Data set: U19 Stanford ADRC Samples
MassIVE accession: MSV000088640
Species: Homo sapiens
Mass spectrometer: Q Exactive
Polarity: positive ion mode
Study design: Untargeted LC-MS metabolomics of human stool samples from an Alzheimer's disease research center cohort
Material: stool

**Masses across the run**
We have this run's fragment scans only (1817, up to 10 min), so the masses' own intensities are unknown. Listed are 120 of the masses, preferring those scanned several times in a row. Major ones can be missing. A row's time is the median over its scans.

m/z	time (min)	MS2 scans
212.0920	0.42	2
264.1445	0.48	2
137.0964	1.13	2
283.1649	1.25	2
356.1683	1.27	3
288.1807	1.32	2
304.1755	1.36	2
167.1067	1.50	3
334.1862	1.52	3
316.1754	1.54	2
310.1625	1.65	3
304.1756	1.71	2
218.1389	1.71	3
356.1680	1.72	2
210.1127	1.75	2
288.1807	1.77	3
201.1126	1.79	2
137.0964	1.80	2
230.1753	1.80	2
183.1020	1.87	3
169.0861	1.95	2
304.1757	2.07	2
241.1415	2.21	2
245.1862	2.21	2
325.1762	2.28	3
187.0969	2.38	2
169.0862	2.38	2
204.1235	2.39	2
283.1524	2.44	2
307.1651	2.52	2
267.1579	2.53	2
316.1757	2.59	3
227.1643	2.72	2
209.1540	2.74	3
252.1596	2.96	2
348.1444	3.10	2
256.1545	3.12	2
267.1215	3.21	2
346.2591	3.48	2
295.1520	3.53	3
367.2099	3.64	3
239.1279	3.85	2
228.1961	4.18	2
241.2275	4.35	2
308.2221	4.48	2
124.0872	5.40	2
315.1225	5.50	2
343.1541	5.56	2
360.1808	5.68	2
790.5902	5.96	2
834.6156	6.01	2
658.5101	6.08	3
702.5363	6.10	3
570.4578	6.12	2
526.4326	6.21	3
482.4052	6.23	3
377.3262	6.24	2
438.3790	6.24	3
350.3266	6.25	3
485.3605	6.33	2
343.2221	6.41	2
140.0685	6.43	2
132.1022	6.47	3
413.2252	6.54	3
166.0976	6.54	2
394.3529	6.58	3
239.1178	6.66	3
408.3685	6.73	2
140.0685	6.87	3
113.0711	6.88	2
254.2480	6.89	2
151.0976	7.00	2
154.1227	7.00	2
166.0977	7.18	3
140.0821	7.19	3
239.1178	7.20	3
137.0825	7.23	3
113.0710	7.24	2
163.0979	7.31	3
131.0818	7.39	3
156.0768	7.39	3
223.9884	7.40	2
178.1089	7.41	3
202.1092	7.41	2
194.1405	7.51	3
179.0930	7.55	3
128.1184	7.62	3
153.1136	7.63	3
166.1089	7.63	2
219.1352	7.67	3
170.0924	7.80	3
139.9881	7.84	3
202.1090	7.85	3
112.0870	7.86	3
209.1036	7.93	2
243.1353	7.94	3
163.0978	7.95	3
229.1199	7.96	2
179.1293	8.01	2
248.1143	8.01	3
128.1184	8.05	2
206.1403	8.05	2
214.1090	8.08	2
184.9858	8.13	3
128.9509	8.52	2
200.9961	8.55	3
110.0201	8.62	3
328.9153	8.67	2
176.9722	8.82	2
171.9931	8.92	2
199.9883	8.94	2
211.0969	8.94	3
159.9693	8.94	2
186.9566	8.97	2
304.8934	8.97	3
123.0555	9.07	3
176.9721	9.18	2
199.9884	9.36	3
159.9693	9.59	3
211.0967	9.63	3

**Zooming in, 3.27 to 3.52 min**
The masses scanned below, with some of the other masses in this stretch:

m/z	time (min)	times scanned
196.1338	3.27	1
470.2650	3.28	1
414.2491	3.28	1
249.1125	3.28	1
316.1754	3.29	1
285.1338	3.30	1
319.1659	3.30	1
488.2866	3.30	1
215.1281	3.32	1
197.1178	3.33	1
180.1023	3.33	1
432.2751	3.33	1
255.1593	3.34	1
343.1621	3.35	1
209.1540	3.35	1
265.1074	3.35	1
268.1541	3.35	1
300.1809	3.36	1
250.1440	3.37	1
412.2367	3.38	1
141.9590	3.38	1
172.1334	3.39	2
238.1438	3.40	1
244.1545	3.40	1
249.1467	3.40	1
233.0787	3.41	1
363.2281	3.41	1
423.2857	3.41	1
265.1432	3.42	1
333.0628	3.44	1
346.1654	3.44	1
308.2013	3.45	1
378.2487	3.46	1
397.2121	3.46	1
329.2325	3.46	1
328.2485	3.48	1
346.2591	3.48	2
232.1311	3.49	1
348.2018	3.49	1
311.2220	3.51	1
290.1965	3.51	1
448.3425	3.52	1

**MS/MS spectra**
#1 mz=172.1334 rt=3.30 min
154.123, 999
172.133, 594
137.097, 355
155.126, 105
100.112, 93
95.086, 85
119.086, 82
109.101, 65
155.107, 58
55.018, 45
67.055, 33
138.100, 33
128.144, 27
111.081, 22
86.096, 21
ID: [M+H]+ of gabapentin (C9H17NO2); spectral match. NCC1(CC(=O)O)CCCCC1. Belongs to Organic acids and derivatives / Carboxylic acids and derivatives.
Peak formulas, by exact mass: 172.133 precursor | 155.107 C9H15O2+ (loss of NH3) | 154.123 C9H16NO+ (loss of H2O) | 137.097 C9H13O+ (loss of H2O + NH3) | 119.086 C9H11+ (loss of 2 H2O + NH3) | 109.101 C8H13+ (loss of CH5NO2) | 95.086 C7H11+ (loss of C2H7NO2) | 67.055 C5H7+ (loss of C4H11NO2) | 55.018 C3H3O+ (loss of C6H15NO)

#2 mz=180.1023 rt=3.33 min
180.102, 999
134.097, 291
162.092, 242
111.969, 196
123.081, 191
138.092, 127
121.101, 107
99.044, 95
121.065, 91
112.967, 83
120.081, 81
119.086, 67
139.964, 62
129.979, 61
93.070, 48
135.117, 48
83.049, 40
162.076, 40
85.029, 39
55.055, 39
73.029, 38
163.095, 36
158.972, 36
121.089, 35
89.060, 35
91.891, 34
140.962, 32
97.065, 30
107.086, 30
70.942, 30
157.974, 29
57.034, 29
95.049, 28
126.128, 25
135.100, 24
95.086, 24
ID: Ion C10H14NO2+, likely [M+H]+ of C10H13NO2; structure open. Confidence 0.92.
Peak formulas, by exact mass: 180.102 precursor | 162.092 C10H12NO+ (loss of H2O) | 138.092 C8H12NO+ (loss of C2H2O) | 134.097 C9H12N+ (loss of CH2O2) | 123.081 C8H11O+ (loss of C2H3NO) | 121.101 C9H13+ (loss of CHNO2) | 121.089 C8H11N+• | 121.065 C8H9O+ (loss of C2H5NO) | 120.081 C8H10N+ (loss of C2H4O2) | 119.086 C9H11+ (loss of CH3NO2) | 107.086 C8H11+ (loss of C2H3NO2) | 99.044 C5H7O2+ (loss of C5H7N) | 97.065 C6H9O+ (loss of C4H5NO) | 95.086 C7H11+ (loss of C3H3NO2) | 95.049 C6H7O+ (loss of C4H7NO) | 93.070 C7H9+ (loss of C3H5NO2) | 85.029 C4H5O2+ (loss of C6H9N) | 83.049 C5H7O+ (loss of C5H7NO) | 73.029 C3H5O2+ (loss of C7H9N) | 57.034 C3H5O+ (loss of C7H9NO) | 55.055 C4H7+ (loss of C6H7NO2)

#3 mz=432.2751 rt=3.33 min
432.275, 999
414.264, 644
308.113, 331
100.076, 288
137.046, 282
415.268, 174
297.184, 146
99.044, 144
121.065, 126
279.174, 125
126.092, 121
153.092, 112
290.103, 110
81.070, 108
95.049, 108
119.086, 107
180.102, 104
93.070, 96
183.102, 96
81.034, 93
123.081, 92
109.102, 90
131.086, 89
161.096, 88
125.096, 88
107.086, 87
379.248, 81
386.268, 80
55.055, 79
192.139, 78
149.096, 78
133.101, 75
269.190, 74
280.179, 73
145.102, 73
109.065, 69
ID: The ion is C25H38NO5+. Confidence 0.97.
Peak formulas, by exact mass: 432.275 precursor | 414.264 C25H36NO4+ (loss of H2O) | 379.248 C22H35O5+ (loss of C3H3N) | 297.184 C20H25O2+ (loss of C5H13NO3) | 290.103 C15H16NO5+ (loss of C10H22) | 269.190 C19H25O+ (loss of C6H13NO4) | 192.139 C12H18NO+ | 183.102 C10H15O3+ | 180.102 C10H14NO2+ | 161.096 C11H13O+ | 153.092 C9H13O2+ | 149.096 C10H13O+ | 145.102 C11H13+ | 133.101 C10H13+ | 131.086 C10H11+ | 126.092 C7H12NO+ | 125.096 C8H13O+ | 123.081 C8H11O+ | 121.065 C8H9O+ | 119.086 C9H11+ | 109.102 C8H13+ | 109.065 C7H9O+ | 107.086 C8H11+ | 100.076 C5H10NO+ | 99.044 C5H7O2+ | 95.049 C6H7O+ | 93.070 C7H9+ | 81.070 C6H9+ | 81.034 C5H5O+ | 55.055 C4H7+

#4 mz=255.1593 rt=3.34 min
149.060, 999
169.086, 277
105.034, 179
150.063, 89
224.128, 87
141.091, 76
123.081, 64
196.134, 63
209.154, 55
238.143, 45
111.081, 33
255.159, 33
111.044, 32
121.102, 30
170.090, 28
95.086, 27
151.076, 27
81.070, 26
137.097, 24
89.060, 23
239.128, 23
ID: Ion C14H23O4+, likely [M+H]+ of C14H22O4; structure open. Much of the strong signal is not assigned to this ion.

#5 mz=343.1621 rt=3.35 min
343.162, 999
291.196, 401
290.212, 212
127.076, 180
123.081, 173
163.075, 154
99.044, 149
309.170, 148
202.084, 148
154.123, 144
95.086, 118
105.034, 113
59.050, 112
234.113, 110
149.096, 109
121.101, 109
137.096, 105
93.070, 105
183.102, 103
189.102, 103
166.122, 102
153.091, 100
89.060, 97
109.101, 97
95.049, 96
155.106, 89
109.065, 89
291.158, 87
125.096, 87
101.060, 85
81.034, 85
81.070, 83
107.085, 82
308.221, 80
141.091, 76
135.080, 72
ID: Best ion formula, uncertain: C17H24N2NaO4+. Confidence 0.51.
Structure candidates for C17H24N2O4 [M+Na]+, most likely first: COC(=O)C(Cc1ccccc1)NC(=O)C(CC(C)C)NC=O: 0.18 | not listed: 0.82
Peak formulas, by exact mass: 343.162 precursor | 234.113 C13H16NO3+ (loss of C4H8NNaO) | 202.084 C10H13NNaO2+ (loss of C7H11NO2) | 189.102 C11H13N2O+ (loss of C6H11NaO3) | 183.102 C10H15O3+ (loss of C7H9N2NaO) | 166.122 C10H16NO+ (loss of C7H8NNaO3) | 163.075 C10H11O2+ (loss of C7H13N2NaO2) | 155.106 C9H15O2+ (loss of C8H9N2NaO2) | 154.123 C9H16NO+ (loss of C8H8NNaO3) | 153.091 C9H13O2+ (loss of C8H11N2NaO2) | 149.096 C10H13O+ (loss of C7H11N2NaO3) | 141.091 C8H13O2+ | 137.096 C9H13O+ | 135.080 C9H11O+ | 127.076 C7H11O2+ | 125.096 C8H13O+ | 123.081 C8H11O+ | 121.101 C9H13+ | 109.101 C8H13+ | 109.065 C7H9O+ | 107.085 C8H11+ | 105.034 C7H5O+ | 101.060 C5H9O2+ | 99.044 C5H7O2+ | 95.086 C7H11+ | 95.049 C6H7O+ | 93.070 C7H9+ | 81.070 C6H9+ | 81.034 C5H5O+ | 59.050 C3H7O+

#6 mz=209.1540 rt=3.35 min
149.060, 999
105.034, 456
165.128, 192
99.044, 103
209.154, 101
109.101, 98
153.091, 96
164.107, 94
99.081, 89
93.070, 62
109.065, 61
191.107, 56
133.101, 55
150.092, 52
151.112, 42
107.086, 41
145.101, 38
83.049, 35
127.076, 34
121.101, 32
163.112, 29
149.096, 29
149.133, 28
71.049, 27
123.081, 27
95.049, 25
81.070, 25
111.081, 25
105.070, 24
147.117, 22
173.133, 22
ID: Ion C13H21O2+, likely [M+H]+ of C13H20O2; structure open. Much of the strong signal is not assigned to this ion.

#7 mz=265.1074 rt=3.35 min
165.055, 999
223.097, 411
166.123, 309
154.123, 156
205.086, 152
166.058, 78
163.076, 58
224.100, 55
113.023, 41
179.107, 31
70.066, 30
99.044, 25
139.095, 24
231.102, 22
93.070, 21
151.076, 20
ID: Ion C14H17O5+, likely [M+H]+ of C14H16O5; structure open. Confidence 0.72.
Peak formulas, by exact mass: 223.097 C12H15O4+ (loss of C2H2O) | 205.086 C12H13O3+ (loss of C2H4O2) | 165.055 C9H9O3+ (loss of C5H8O2) | 163.076 C10H11O2+ (loss of C4H6O3) | 113.023 C5H5O3+ (loss of C9H12O2)

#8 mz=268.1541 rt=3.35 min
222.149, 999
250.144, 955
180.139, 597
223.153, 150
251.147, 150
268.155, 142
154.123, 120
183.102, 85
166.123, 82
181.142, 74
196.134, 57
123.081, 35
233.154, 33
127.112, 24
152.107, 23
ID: Ion C14H22NO4+, likely [M+H]+ of C14H21NO4; structure open. Confidence 0.94. Class: Carboxylic acids and derivatives.
Peak formulas, by exact mass: 268.155 precursor | 250.144 C14H20NO3+ (loss of H2O) | 222.149 C13H20NO2+ (loss of CH2O2) | 196.134 C11H18NO2+ (loss of C3H4O2) | 183.102 C10H15O3+ (loss of C4H7NO) | 180.139 C11H18NO+ (loss of C3H4O3) | 166.123 C10H16NO+ (loss of C4H6O3) | 154.123 C9H16NO+ (loss of C5H6O3)

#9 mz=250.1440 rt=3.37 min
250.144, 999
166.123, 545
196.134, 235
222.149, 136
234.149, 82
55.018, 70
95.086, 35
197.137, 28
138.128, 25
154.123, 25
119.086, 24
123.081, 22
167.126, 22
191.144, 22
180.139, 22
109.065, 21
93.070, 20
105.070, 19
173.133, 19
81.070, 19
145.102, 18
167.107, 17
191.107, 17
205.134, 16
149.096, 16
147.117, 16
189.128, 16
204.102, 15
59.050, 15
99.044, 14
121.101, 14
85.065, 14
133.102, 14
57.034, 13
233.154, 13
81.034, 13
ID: Appears at about the same time as scan 8, and the two masses fit one molecule, C14H21NO4, as [M+H]+ there and [M+H-H2O]+ here. So this ion is probably C14H20NO3+.
Peak formulas, by exact mass: 250.144 precursor | 222.149 C13H20NO2+ (loss of CO) | 196.134 C11H18NO2+ (loss of C3H2O) | 191.144 C13H19O+ (loss of CHNO2) | 166.123 C10H16NO+ (loss of C4H4O2) | 154.123 C9H16NO+ (loss of C5H4O2) | 138.128 C9H16N+ (loss of C5H4O3) | 123.081 C8H11O+ (loss of C6H9NO2) | 119.086 C9H11+ (loss of C5H9NO3) | 95.086 C7H11+ (loss of C7H9NO3) | 55.018 C3H3O+ (loss of C11H17NO2)

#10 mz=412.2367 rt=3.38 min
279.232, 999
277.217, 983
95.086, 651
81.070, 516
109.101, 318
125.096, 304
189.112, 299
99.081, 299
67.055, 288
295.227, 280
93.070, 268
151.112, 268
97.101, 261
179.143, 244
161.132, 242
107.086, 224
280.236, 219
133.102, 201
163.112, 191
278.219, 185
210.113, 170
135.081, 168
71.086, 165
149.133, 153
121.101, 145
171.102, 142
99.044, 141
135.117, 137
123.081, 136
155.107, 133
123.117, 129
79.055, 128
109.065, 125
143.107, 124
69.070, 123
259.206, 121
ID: Ion C18H38NO7S+, likely [M+NH4]+ of C18H34O7S; structure open. Confidence 0.83.
Peak formulas, by exact mass: 210.113 C11H16NO3+ | 189.112 C9H17O4+ | 179.143 C12H19O+ | 171.102 C9H15O3+ | 163.112 C11H15O+ | 161.132 C12H17+ | 155.107 C9H15O2+ | 151.112 C10H15O+ | 149.133 C11H17+ | 143.107 C8H15O2+ | 135.117 C10H15+ | 135.081 C9H11O+ | 133.102 C10H13+ | 125.096 C8H13O+ | 123.117 C9H15+ | 123.081 C8H11O+ | 121.101 C9H13+ | 109.101 C8H13+ | 109.065 C7H9O+ | 107.086 C8H11+ | 99.081 C6H11O+ | 99.044 C5H7O2+ | 97.101 C7H13+ | 95.086 C7H11+ | 93.070 C7H9+ | 81.070 C6H9+ | 79.055 C6H7+ | 71.086 C5H11+ | 69.070 C5H9+ | 67.055 C5H7+

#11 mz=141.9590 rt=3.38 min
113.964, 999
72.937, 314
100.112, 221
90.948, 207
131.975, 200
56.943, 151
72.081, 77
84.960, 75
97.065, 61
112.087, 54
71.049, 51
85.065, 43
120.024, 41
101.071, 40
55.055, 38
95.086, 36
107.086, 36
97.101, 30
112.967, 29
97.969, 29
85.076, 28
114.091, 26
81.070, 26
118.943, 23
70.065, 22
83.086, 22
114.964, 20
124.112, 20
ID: Likely inorganic or metal-containing ion. Confidence 0.80.

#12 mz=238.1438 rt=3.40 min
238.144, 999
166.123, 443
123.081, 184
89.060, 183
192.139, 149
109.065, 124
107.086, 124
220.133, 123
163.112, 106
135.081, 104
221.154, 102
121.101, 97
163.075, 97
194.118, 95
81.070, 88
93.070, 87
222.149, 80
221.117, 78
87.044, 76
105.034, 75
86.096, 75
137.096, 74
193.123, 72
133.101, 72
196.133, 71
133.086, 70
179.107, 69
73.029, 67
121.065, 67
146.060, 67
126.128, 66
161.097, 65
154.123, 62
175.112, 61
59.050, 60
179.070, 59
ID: The ion is C13H20NO3+. Confidence 0.96.
Peak formulas, by exact mass: 238.144 precursor | 221.117 C13H17O3+ (loss of NH3) | 220.133 C13H18NO2+ (loss of H2O) | 196.133 C11H18NO2+ (loss of C2H2O) | 194.118 C11H16NO2+ (loss of C2H4O) | 193.123 C12H17O2+ (loss of CH3NO) | 192.139 C12H18NO+ (loss of CH2O2) | 179.107 C11H15O2+ (loss of C2H5NO) | 179.070 C10H11O3+ (loss of C3H9N) | 175.112 C12H15O+ (loss of CH5NO2) | 166.123 C10H16NO+ (loss of C3H4O2) | 163.112 C11H15O+ (loss of C2H5NO2) | 163.075 C10H11O2+ (loss of C3H9NO) | 161.097 C11H13O+ (loss of C2H7NO2) | 154.123 C9H16NO+ (loss of C4H4O2) | 137.096 C9H13O+ (loss of C4H7NO2) | 135.081 C9H11O+ (loss of C4H9NO2) | 133.101 C10H13+ (loss of C3H7NO3) | 126.128 C8H16N+ (loss of C5H4O3) | 123.081 C8H11O+ (loss of C5H9NO2) | 121.101 C9H13+ (loss of C4H7NO3) | 121.065 C8H9O+ (loss of C5H11NO2) | 109.065 C7H9O+ (loss of C6H11NO2) | 107.086 C8H11+ (loss of C5H9NO3) | 105.034 C7H5O+ (loss of C6H15NO2) | 93.070 C7H9+ (loss of C6H11NO3) | 87.044 C4H7O2+ (loss of C9H13NO) | 86.096 C5H12N+ (loss of C8H8O3) | 81.070 C6H9+ (loss of C7H11NO3) | 73.029 C3H5O2+ (loss of C10H15NO) | 59.050 C3H7O+ (loss of C10H13NO2)

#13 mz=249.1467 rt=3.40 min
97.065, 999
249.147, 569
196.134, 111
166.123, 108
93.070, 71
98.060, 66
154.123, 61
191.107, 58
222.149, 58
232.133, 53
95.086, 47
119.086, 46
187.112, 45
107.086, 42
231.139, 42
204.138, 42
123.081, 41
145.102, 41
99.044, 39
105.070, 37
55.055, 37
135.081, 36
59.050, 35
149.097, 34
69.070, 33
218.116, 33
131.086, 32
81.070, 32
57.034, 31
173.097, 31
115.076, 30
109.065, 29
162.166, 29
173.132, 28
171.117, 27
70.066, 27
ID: Ion C13H22NaO3+, likely [M+Na]+ of C13H22O3; structure open. Another ion of the same compound would help confirm this. Confidence 0.89.
Peak formulas, by exact mass: 249.147 precursor | 145.102 C11H13+ | 123.081 C8H11O+ (loss of C5H11NaO2) | 119.086 C9H11+ | 107.086 C8H11+ (loss of C5H11NaO3) | 97.065 C6H9O+ (loss of C7H13NaO2) | 95.086 C7H11+ (loss of C6H11NaO3) | 93.070 C7H9+ (loss of C6H13NaO3)

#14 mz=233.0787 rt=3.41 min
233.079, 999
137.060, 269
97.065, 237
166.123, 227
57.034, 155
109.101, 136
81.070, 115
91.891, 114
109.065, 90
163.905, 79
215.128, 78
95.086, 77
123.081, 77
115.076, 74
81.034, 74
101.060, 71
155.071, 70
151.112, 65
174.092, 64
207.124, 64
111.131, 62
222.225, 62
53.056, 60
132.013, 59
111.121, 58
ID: Best ion formula, uncertain: C11H14NaO4+. Confidence 0.63.
Structure candidates for C11H14O4 [M+Na]+, most likely first: 2-(4-ethoxy-3-methoxyphenyl)acetic acid, CCOc1ccc(CC(=O)O)cc1OC: 0.10 | 2-(4-propoxyphenoxy)acetic acid, CCCOc1ccc(OCC(=O)O)cc1: 0.05 | not listed: 0.85
Peak formulas, by exact mass: 233.079 precursor | 155.071 C8H11O3+ (loss of C3H3NaO) | 137.060 C8H9O2+ (loss of C3H5NaO2) | 123.081 C8H11O+ (loss of C3H3NaO3) | 115.076 C6H11O2+ (loss of C5H3NaO2) | 109.101 C8H13+ (loss of C3HNaO4) | 109.065 C7H9O+ (loss of C4H5NaO3) | 101.060 C5H9O2+ (loss of C6H5NaO2) | 97.065 C6H9O+ (loss of C5H5NaO3) | 95.086 C7H11+ (loss of C4H3NaO4) | 81.070 C6H9+ (loss of C5H5NaO4) | 81.034 C5H5O+ (loss of C6H9NaO3) | 57.034 C3H5O+ (loss of C8H9NaO3)

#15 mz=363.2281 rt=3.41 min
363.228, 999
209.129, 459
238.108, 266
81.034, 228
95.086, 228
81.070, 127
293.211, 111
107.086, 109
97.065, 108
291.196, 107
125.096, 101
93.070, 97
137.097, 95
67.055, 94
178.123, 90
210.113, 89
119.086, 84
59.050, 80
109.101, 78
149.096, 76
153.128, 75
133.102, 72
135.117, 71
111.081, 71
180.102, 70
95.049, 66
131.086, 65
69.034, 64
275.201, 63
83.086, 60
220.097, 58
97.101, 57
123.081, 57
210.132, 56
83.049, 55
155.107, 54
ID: Best ion formula, uncertain: C20H31N2O4+. Confidence 0.84.
Peak formulas, by exact mass: 363.228 precursor | 293.211 C18H29O3+ (loss of C2H2N2O) | 291.196 C18H27O3+ (loss of C2H4N2O) | 275.201 C18H27O2+ (loss of C2H4N2O2) | 238.108 C12H16NO4+ (loss of C8H15N) | 220.097 C12H14NO3+ (loss of C8H17NO) | 210.113 C11H16NO3+ (loss of C9H15NO) | 209.129 C11H17N2O2+ (loss of C9H14O2) | 180.102 C10H14NO2+ (loss of C10H17NO2) | 178.123 C11H16NO+ (loss of C9H15NO3) | 155.107 C9H15O2+ | 153.128 C10H17O+ | 149.096 C10H13O+ | 137.097 C9H13O+ | 135.117 C10H15+ | 133.102 C10H13+ | 131.086 C10H11+ | 125.096 C8H13O+ | 123.081 C8H11O+ | 119.086 C9H11+ | 111.081 C7H11O+ | 109.101 C8H13+ | 107.086 C8H11+ | 97.101 C7H13+ | 97.065 C6H9O+ | 95.086 C7H11+ | 95.049 C6H7O+ | 93.070 C7H9+ | 83.086 C6H11+ | 83.049 C5H7O+ | 81.070 C6H9+ | 81.034 C5H5O+ | 69.034 C4H5O+ | 67.055 C5H7+ | 59.050 C3H7O+

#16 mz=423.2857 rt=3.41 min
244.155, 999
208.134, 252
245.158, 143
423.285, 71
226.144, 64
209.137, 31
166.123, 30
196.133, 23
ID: Formula candidates: C23H39N2O5+, score 0.68. The first would be C23H38N2O5 as [M+H]+. Assuming C23H39N2O5+: assigned ions: 244.155 C12H22NO4+, 226.144 C12H20NO3+, 208.134 C12H18NO2+. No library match.

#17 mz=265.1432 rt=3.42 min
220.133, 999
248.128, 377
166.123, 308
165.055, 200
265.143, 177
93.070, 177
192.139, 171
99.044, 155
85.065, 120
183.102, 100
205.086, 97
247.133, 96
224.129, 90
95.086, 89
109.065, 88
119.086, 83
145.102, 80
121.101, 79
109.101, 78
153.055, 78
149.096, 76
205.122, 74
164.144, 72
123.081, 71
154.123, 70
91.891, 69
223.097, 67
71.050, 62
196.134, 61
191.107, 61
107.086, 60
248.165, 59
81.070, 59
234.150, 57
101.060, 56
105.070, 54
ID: Best ion formula, uncertain: C15H21O4+. Much of the strong signal is not assigned to this ion.

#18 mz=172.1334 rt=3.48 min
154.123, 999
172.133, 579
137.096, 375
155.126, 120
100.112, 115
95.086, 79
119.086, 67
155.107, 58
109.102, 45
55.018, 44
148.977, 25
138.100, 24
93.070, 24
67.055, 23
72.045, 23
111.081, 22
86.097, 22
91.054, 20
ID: Neutral formula C9H17NO2 ([M+H]+); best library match gabapentin, SMILES NCC1(CC(=O)O)CCCCC1. A positional isomer or stereoisomer could give the same spectrum. Class: Organic acids and derivatives > Carboxylic acids and derivatives.
Peak formulas, by exact mass: 172.133 precursor | 155.107 C9H15O2+ (loss of NH3) | 154.123 C9H16NO+ (loss of H2O) | 137.096 C9H13O+ (loss of H2O + NH3) | 119.086 C9H11+ (loss of 2 H2O + NH3) | 109.102 C8H13+ (loss of CH5NO2) | 95.086 C7H11+ (loss of C2H7NO2) | 93.070 C7H9+ | 91.054 C7H7+ | 67.055 C5H7+ (loss of C4H11NO2) | 55.018 C3H3O+ (loss of C6H15NO)

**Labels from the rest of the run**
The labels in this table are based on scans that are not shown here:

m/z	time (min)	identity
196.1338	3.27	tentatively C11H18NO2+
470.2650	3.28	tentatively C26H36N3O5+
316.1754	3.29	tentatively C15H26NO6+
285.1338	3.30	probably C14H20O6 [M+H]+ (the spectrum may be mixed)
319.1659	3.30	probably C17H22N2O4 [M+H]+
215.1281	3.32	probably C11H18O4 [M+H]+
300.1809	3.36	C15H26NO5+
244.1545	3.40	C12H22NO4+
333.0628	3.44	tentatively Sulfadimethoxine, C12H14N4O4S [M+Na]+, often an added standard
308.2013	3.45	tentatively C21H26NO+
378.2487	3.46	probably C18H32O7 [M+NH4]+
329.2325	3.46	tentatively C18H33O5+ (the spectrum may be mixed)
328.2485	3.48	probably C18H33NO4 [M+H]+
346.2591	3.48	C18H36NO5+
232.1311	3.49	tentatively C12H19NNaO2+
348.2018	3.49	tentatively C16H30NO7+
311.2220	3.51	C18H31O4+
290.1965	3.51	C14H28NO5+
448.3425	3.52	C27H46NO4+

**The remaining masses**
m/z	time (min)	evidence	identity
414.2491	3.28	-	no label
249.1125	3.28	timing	probably [M+H-2H2O]+ of the molecule that gives 285.1338 (C14H20O6)
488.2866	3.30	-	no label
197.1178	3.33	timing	probably [M+H-H2O]+ of the molecule that gives 215.1281 (C11H18O4)
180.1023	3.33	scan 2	probably C10H13NO2 [M+H]+
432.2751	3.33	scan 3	C25H38NO5+
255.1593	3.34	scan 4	probably C14H22O4 [M+H]+ (the spectrum may be mixed)
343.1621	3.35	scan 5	tentatively C17H24N2NaO4+
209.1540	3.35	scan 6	probably C13H20O2 [M+H]+ (the spectrum may be mixed)
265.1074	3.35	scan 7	probably C14H16O5 [M+H]+
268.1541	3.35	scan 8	probably C14H21NO4 [M+H]+
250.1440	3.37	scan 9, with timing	probably [M+H-H2O]+ of the molecule that gives 268.1541 (C14H21NO4)
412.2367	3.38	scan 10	probably C18H34O7S [M+NH4]+
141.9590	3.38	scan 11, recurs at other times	probably an inorganic or metal-containing ion (perhaps background, or a peak's tail)
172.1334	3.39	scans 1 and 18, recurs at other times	putatively gabapentin, C9H17NO2 [M+H]+ (perhaps background, or a peak's tail)
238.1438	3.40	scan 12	C13H20NO3+
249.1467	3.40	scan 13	probably C13H22O3 [M+Na]+
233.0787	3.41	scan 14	tentatively C11H14NaO4+
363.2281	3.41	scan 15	tentatively C20H31N2O4+
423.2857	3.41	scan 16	no label
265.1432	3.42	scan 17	tentatively C15H21O4+ (the spectrum may be mixed)
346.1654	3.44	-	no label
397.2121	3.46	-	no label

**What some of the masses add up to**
- At 3.30 min, 2 masses probably come from one molecule, C14H20O6: 285.1338 [M+H]+ and 249.1125 [M+H-2H2O]+.
- At 3.32 min, 2 masses probably come from one molecule, C11H18O4: 215.1281 [M+H]+ and 197.1178 [M+H-H2O]+.
- At 3.35 min, 2 masses probably come from one molecule, C14H21NO4: 268.1541 [M+H]+ and 250.1440 [M+H-H2O]+.